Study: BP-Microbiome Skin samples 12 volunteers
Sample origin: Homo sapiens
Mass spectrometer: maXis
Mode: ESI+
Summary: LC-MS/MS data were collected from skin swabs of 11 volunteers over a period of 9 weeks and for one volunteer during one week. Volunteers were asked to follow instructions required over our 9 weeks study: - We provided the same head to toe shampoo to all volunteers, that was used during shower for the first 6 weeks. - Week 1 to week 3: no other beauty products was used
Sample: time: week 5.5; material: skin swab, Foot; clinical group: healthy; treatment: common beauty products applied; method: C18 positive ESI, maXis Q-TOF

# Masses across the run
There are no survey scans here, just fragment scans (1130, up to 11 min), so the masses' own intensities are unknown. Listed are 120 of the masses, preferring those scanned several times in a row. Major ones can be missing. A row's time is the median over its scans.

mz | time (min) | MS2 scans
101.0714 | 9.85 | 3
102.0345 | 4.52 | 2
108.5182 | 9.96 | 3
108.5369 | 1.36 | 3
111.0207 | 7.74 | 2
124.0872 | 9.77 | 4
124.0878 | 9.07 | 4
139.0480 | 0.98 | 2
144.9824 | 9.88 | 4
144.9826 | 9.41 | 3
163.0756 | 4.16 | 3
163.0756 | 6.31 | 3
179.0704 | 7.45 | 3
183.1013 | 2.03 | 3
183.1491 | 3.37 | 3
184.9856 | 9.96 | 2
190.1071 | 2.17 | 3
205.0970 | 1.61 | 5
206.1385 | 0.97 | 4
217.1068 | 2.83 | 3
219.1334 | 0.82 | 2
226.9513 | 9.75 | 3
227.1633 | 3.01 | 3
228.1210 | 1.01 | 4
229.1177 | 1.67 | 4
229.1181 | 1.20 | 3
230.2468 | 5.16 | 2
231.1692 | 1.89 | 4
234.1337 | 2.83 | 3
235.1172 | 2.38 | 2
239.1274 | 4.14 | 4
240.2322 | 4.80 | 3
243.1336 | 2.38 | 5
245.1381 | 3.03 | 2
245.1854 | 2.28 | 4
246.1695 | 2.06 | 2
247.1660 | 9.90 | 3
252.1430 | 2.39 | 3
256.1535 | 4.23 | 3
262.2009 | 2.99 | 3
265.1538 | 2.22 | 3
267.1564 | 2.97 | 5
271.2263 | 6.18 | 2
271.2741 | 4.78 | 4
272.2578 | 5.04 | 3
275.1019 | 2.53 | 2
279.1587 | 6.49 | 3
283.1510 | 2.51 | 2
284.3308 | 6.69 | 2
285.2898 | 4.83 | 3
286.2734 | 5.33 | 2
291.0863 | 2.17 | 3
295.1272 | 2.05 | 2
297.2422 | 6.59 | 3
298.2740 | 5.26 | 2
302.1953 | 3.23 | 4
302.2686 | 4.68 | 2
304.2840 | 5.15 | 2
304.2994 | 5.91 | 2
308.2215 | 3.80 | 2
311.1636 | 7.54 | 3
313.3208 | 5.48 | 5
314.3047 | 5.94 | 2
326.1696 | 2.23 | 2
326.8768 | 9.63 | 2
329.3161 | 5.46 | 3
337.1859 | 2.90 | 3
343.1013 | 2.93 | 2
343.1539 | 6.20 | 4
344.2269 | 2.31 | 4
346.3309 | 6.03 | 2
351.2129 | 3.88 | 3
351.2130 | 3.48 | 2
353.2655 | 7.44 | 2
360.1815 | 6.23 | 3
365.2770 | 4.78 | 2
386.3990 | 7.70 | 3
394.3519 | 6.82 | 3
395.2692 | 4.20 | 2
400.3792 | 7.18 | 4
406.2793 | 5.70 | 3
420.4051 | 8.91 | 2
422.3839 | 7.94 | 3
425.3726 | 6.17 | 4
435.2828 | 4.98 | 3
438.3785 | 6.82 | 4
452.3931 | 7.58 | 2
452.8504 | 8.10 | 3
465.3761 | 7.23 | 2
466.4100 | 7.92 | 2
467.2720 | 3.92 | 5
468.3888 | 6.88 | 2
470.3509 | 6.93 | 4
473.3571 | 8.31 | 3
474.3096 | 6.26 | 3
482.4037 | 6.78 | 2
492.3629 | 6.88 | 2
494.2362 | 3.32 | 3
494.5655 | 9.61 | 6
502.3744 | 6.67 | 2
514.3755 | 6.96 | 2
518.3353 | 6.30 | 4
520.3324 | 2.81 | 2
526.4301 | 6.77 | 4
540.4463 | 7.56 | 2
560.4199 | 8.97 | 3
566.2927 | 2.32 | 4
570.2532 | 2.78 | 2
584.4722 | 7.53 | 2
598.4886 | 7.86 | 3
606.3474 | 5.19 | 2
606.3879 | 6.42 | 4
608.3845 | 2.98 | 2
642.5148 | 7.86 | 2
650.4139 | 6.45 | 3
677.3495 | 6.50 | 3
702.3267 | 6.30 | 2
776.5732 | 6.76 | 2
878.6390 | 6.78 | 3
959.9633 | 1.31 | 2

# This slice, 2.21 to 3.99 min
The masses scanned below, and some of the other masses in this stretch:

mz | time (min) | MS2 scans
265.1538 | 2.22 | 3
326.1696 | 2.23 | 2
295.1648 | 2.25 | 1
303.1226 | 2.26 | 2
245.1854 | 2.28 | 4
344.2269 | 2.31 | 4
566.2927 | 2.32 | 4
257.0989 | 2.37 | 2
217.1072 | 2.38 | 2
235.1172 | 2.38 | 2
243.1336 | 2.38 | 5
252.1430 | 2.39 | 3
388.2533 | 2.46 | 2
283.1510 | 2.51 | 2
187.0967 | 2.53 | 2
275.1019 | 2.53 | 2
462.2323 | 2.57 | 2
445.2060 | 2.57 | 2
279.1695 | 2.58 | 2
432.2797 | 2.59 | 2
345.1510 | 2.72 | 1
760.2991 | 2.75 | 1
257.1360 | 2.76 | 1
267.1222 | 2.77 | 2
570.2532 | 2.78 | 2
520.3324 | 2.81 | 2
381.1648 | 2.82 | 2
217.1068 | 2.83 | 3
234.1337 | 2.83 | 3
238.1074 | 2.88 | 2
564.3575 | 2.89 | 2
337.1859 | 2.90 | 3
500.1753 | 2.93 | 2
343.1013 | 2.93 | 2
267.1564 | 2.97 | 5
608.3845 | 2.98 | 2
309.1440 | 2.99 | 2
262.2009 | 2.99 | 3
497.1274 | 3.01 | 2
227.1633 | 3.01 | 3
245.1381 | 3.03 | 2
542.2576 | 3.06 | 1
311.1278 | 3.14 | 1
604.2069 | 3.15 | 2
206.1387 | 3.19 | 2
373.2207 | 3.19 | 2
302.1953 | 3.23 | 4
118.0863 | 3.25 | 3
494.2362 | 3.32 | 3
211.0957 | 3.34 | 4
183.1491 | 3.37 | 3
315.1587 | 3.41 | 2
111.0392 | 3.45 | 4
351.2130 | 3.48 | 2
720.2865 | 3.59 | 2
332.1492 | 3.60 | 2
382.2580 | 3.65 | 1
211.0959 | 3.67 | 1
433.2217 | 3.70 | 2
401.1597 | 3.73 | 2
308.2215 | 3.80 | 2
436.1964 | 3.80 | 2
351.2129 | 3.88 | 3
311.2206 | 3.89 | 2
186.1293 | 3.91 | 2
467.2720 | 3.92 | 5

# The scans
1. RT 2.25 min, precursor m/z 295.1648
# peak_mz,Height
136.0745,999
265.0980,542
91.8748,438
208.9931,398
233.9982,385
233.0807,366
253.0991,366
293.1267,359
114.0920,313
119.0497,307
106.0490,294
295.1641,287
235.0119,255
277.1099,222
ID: The ion is C15H23N2O4+. A better scan would help confirm this. Some main peaks are unassigned, so the spectrum may be mixed.

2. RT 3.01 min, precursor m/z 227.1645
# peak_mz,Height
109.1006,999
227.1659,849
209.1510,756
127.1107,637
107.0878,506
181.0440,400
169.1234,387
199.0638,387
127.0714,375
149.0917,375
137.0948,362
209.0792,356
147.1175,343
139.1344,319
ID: The ion is C13H23O3+.

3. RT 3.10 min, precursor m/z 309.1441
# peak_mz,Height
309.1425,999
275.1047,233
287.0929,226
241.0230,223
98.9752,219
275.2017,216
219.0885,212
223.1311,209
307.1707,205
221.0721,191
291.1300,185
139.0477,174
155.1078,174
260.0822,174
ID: Best ion formula, uncertain: C15H21N2O5+. A better scan would help confirm this.

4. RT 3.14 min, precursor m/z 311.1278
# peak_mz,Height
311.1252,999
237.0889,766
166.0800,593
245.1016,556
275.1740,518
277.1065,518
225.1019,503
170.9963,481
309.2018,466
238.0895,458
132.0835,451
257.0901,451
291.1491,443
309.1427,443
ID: Best ion formula, uncertain: C19H19O4+. Another ion of the same compound would help confirm this. Some main peaks are unassigned, so the spectrum may be mixed.

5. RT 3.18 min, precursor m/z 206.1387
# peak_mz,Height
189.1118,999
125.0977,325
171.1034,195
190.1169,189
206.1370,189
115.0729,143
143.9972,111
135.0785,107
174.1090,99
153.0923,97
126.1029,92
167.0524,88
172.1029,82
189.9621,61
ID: The ion is C9H20NO4+. A better scan would help confirm this.

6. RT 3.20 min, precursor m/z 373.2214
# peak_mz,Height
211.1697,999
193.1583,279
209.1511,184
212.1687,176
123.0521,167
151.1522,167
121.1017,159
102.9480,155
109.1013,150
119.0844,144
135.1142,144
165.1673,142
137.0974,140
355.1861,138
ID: C19H33O7+; most likely C19H32O7 as [M+H]+. No structure assigned. Some main peaks are unassigned, so the spectrum may be mixed.

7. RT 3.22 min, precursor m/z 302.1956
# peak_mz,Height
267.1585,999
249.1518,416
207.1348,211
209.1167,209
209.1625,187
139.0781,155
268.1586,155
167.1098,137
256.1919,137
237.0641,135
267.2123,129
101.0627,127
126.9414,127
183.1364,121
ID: Best ion formula, uncertain: C15H28NO5+. Some main peaks are unassigned, so the spectrum may be mixed.

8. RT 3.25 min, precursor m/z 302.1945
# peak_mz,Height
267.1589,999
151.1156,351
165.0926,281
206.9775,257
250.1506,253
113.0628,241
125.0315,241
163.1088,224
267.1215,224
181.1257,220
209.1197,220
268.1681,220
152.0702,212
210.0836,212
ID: Best ion formula, uncertain: C15H28NO5+. A better scan would help confirm this. Some main peaks are unassigned, so the spectrum may be mixed.

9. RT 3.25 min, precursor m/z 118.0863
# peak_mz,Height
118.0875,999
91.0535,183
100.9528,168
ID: Best ion formula, uncertain: C5H12NO2+. A better scan would help confirm this.

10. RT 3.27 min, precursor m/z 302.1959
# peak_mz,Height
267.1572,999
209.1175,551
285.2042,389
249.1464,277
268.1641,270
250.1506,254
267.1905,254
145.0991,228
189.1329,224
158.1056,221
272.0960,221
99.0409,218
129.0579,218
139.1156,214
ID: Best ion formula, uncertain: C15H28NO5+. Some main peaks are unassigned, so the spectrum may be mixed.

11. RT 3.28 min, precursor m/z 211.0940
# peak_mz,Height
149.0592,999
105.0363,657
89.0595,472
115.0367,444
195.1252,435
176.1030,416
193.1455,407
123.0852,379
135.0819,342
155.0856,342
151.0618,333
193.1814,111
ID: The ion is C9H16NaO4+. Another ion of the same compound would help confirm this.

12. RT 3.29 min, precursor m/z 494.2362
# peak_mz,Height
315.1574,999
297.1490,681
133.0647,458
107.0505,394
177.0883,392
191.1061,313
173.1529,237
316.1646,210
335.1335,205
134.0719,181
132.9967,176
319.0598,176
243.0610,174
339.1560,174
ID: C25H36NO9+; most likely C25H32O9 as [M+NH4]+. No structure assigned.
Chance of each structure for C25H32O9 [M+NH4]+: O=C(CCc1ccc(O)cc1)CC(CCc1ccc(O)cc1)OC1OC(CO)C(O)C(O)C1O: 0.43; O=C(CCc1ccc(O)cc1)CC(CCc1ccc(O)cc1)OCC1OC(O)C(O)C(O)C1O: 0.04; other: 0.53
Annotated peaks: 133.0647 = C9H9O+; 173.1529 = C10H21O2+; 191.1061 = C12H15O2+; 297.1490 = C19H21O3+ loss of C6H15NO6; 315.1574 = C19H23O4+ loss of C6H13NO5; 335.1335 = C14H23O9+ loss of C11H13N

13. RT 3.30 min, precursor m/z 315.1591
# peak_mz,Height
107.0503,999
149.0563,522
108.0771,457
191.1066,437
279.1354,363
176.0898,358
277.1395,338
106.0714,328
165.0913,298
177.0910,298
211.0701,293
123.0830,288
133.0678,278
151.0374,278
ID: C19H23O4+; most likely C19H22O4 as [M+H]+. No structure assigned. Some main peaks are unassigned, so the spectrum may be mixed.

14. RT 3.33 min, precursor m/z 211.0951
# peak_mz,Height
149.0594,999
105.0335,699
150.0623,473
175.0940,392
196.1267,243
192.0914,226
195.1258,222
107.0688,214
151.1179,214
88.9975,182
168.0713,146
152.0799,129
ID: The ion is C11H15O4+. A better scan would help confirm this.

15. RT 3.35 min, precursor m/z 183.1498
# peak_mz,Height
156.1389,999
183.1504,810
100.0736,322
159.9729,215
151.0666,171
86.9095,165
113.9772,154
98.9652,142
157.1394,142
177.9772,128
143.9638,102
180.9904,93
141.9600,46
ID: The ion is C10H19N2O+. A better scan would help confirm this.

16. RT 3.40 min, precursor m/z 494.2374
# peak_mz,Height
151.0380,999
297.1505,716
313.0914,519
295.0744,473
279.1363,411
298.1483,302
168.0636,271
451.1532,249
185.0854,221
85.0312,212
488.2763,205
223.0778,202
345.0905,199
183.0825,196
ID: Best ion formula, uncertain: C25H36NO9+. A better scan would help confirm this.
Annotated peaks: 151.0380 = C8H7O3+; 298.1483 = C11H24NO8+ loss of C14H12O; 313.0914 = C14H17O8+ loss of C11H19NO

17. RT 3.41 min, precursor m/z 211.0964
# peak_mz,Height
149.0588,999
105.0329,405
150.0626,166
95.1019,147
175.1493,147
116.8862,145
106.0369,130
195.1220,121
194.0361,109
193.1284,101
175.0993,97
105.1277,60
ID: Tentatively 2-(2-Hydroxyethoxy)ethyl benzoate, O=C(OCCOCCO)c1ccccc1 (C11H14O4, [M+H]+). Class: Benzene and substituted derivatives. A better scan would help confirm this.
Chance of each structure for C11H14O4 [M+H]+: 2-(2-Hydroxyethoxy)ethyl benzoate, O=C(OCCOCCO)c1ccccc1: 0.58; other: 0.42
Annotated peaks: 105.0329 = C7H5O+ loss of C4H10O3; 149.0588 = C9H9O2+ loss of C2H6O2

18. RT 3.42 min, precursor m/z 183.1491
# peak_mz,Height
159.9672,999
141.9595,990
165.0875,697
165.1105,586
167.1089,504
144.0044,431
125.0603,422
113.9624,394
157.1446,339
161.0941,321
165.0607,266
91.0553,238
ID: The ion is C10H19N2O+. A better scan would help confirm this. Some main peaks are unassigned, so the spectrum may be mixed.

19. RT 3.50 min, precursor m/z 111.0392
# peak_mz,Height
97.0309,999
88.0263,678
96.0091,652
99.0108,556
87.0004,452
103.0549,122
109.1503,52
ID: No confident formula. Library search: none.

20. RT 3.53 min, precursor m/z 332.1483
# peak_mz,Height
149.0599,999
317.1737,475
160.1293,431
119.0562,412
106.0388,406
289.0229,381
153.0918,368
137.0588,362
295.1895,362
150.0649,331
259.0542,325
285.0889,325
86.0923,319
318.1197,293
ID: Best ion formula, uncertain: C18H22NO5+. A better scan would help confirm this. Some main peaks are unassigned, so the spectrum may be mixed.

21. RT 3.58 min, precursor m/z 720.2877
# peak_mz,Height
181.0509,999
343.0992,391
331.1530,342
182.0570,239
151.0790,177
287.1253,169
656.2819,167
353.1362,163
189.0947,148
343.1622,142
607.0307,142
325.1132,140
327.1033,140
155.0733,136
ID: Best ion formula, uncertain: C35H46NO15+.
Annotated peaks: 181.0509 = C9H9O4+; 287.1253 = C17H19O4+; 325.1132 = C12H21O10+; 327.1033 = C22H15O3+; 331.1530 = C19H23O5+; 353.1362 = C21H21O5+

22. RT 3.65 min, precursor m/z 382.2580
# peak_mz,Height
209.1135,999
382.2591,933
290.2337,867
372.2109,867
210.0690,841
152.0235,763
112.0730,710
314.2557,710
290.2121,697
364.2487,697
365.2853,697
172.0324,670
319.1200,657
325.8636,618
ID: Precursor loses H2O to 364.2487. No confident formula. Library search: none.

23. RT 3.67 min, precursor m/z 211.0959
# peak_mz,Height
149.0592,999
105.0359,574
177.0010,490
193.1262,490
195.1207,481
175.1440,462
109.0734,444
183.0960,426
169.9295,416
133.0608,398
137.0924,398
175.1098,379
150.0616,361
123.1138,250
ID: Best ion formula, uncertain: C11H15O4+. A better scan would help confirm this. Some main peaks are unassigned, so the spectrum may be mixed.

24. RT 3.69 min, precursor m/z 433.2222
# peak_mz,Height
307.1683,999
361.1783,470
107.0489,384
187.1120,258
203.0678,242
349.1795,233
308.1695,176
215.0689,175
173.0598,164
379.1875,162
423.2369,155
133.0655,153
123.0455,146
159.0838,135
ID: Best ion formula, uncertain: C24H33O7+.
Chance of each structure for C24H32O7 [M+H]+: CCOC(=O)OC1(C(=O)CO)CCC2C3CCC4=CC(=O)C=CC4(C)C3C(O)CC21C: 0.13; other: 0.87
Annotated peaks: 107.0489 = C7H7O+; 133.0655 = C9H9O+; 173.0598 = C11H9O2+; 187.1120 = C13H15O+; 215.0689 = C13H11O3+; 307.1683 = C21H23O2+; 349.1795 = C23H25O3+; 361.1783 = C24H25O3+; 379.1875 = C24H27O4+ loss of 3 H2O

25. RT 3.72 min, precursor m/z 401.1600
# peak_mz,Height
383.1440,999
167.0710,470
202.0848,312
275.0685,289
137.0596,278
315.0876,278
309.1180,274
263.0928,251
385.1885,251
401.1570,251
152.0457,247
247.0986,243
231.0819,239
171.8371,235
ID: Best ion formula, uncertain: C22H25O7+. A better scan would help confirm this.

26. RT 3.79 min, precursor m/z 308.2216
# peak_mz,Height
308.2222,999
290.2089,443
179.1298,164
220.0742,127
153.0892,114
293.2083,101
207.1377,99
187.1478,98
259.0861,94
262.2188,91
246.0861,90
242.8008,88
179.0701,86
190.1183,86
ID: C18H30NO3+; most likely C18H29NO3 as [M+H]+. No structure assigned.

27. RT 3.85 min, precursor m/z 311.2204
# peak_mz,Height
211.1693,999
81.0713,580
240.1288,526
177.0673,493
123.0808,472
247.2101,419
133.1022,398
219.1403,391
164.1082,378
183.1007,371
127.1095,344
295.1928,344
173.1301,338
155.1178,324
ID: The ion is C18H31O4+. A better scan would help confirm this. Some main peaks are unassigned, so the spectrum may be mixed.

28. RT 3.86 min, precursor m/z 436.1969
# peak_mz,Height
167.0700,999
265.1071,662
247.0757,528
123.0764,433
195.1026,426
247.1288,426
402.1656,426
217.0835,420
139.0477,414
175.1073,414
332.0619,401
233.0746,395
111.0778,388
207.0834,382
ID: Best ion formula, uncertain: C22H30NO8+. A better scan would help confirm this.

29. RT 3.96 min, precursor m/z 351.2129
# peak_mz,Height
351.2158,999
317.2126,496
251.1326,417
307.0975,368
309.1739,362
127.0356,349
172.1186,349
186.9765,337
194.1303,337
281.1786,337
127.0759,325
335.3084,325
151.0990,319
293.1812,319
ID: Best ion formula, uncertain: C18H32NaO5+. Another ion of the same compound would help confirm this. Some main peaks are unassigned, so the spectrum may be mixed.

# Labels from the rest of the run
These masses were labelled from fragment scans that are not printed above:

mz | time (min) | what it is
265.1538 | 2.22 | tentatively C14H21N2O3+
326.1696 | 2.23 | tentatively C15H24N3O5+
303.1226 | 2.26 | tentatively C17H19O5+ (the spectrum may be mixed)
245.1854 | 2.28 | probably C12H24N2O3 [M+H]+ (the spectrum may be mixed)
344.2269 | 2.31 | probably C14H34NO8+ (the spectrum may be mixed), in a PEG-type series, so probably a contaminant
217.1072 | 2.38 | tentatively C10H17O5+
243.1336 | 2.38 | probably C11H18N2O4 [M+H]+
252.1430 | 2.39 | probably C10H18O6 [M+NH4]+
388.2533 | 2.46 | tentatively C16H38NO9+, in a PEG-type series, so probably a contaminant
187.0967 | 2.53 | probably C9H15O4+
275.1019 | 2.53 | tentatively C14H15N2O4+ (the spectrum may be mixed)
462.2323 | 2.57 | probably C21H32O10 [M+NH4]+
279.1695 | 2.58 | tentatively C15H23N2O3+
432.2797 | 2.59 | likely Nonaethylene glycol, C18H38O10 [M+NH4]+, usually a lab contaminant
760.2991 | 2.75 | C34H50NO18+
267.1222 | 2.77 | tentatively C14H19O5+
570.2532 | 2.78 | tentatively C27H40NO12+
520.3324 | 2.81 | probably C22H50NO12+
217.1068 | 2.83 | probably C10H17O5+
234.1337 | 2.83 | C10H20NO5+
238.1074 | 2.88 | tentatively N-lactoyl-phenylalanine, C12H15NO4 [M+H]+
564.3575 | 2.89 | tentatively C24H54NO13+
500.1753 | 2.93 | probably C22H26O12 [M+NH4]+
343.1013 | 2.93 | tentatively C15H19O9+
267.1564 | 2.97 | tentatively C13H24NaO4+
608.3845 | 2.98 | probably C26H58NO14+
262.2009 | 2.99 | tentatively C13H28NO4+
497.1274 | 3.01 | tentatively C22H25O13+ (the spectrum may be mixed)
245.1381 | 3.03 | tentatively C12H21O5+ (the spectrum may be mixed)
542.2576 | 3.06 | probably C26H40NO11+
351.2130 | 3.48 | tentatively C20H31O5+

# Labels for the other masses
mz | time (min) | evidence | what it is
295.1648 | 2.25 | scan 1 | probably C15H23N2O4+ (the spectrum may be mixed)
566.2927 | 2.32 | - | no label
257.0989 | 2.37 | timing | probably [M+Na]+ of the molecule that gives 252.1430 (C10H18O6)
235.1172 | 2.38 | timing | probably [M+H]+ of the molecule that gives 252.1430 (C10H18O6)
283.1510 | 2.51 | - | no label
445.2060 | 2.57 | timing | probably [M+H]+ of the molecule that gives 462.2323 (C21H32O10)
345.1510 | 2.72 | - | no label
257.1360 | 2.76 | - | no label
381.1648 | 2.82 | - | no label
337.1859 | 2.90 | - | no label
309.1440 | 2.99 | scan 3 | tentatively C15H21N2O5+
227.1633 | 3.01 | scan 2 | probably C13H23O3+
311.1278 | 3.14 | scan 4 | tentatively C19H19O4+ (the spectrum may be mixed)
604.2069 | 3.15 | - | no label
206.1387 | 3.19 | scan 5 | probably C9H20NO4+
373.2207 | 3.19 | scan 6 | probably C19H32O7 [M+H]+ (the spectrum may be mixed)
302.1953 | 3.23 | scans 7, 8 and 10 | tentatively C15H28NO5+ (the spectrum may be mixed)
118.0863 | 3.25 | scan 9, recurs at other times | tentatively C5H12NO2+ (perhaps background, or a peak's tail)
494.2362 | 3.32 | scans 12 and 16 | probably C25H32O9 [M+NH4]+
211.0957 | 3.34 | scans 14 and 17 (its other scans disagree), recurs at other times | tentatively 2-(2-Hydroxyethoxy)ethyl benzoate, C11H14O4 [M+H]+, usually a lab contaminant (perhaps background, or a peak's tail)
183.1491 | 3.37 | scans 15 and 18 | probably C10H19N2O+
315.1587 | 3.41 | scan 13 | probably C19H22O4 [M+H]+ (the spectrum may be mixed)
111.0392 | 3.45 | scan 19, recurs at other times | no label (perhaps background, or a peak's tail)
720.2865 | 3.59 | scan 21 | tentatively C35H46NO15+
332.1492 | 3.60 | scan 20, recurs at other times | tentatively C18H22NO5+ (the spectrum may be mixed) (perhaps background, or a peak's tail)
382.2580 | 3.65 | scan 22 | no label
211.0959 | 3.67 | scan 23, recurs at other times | tentatively C11H15O4+ (the spectrum may be mixed) (perhaps background, or a peak's tail)
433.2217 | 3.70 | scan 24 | tentatively C24H33O7+
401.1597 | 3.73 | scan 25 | tentatively C22H25O7+
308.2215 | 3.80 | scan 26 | probably C18H29NO3 [M+H]+
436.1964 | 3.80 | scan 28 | tentatively C22H30NO8+
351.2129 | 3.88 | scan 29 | tentatively C18H32NaO5+ (the spectrum may be mixed)
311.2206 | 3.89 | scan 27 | probably C18H31O4+ (the spectrum may be mixed)
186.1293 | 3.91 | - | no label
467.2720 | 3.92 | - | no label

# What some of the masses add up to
- At 2.39 min, 3 masses probably come from one molecule, C10H18O6: 252.1430 [M+NH4]+, 235.1172 [M+H]+ and 257.0989 [M+Na]+.
- At 2.57 min, 2 masses probably come from one molecule, C21H32O10: 462.2323 [M+NH4]+ and 445.2060 [M+H]+.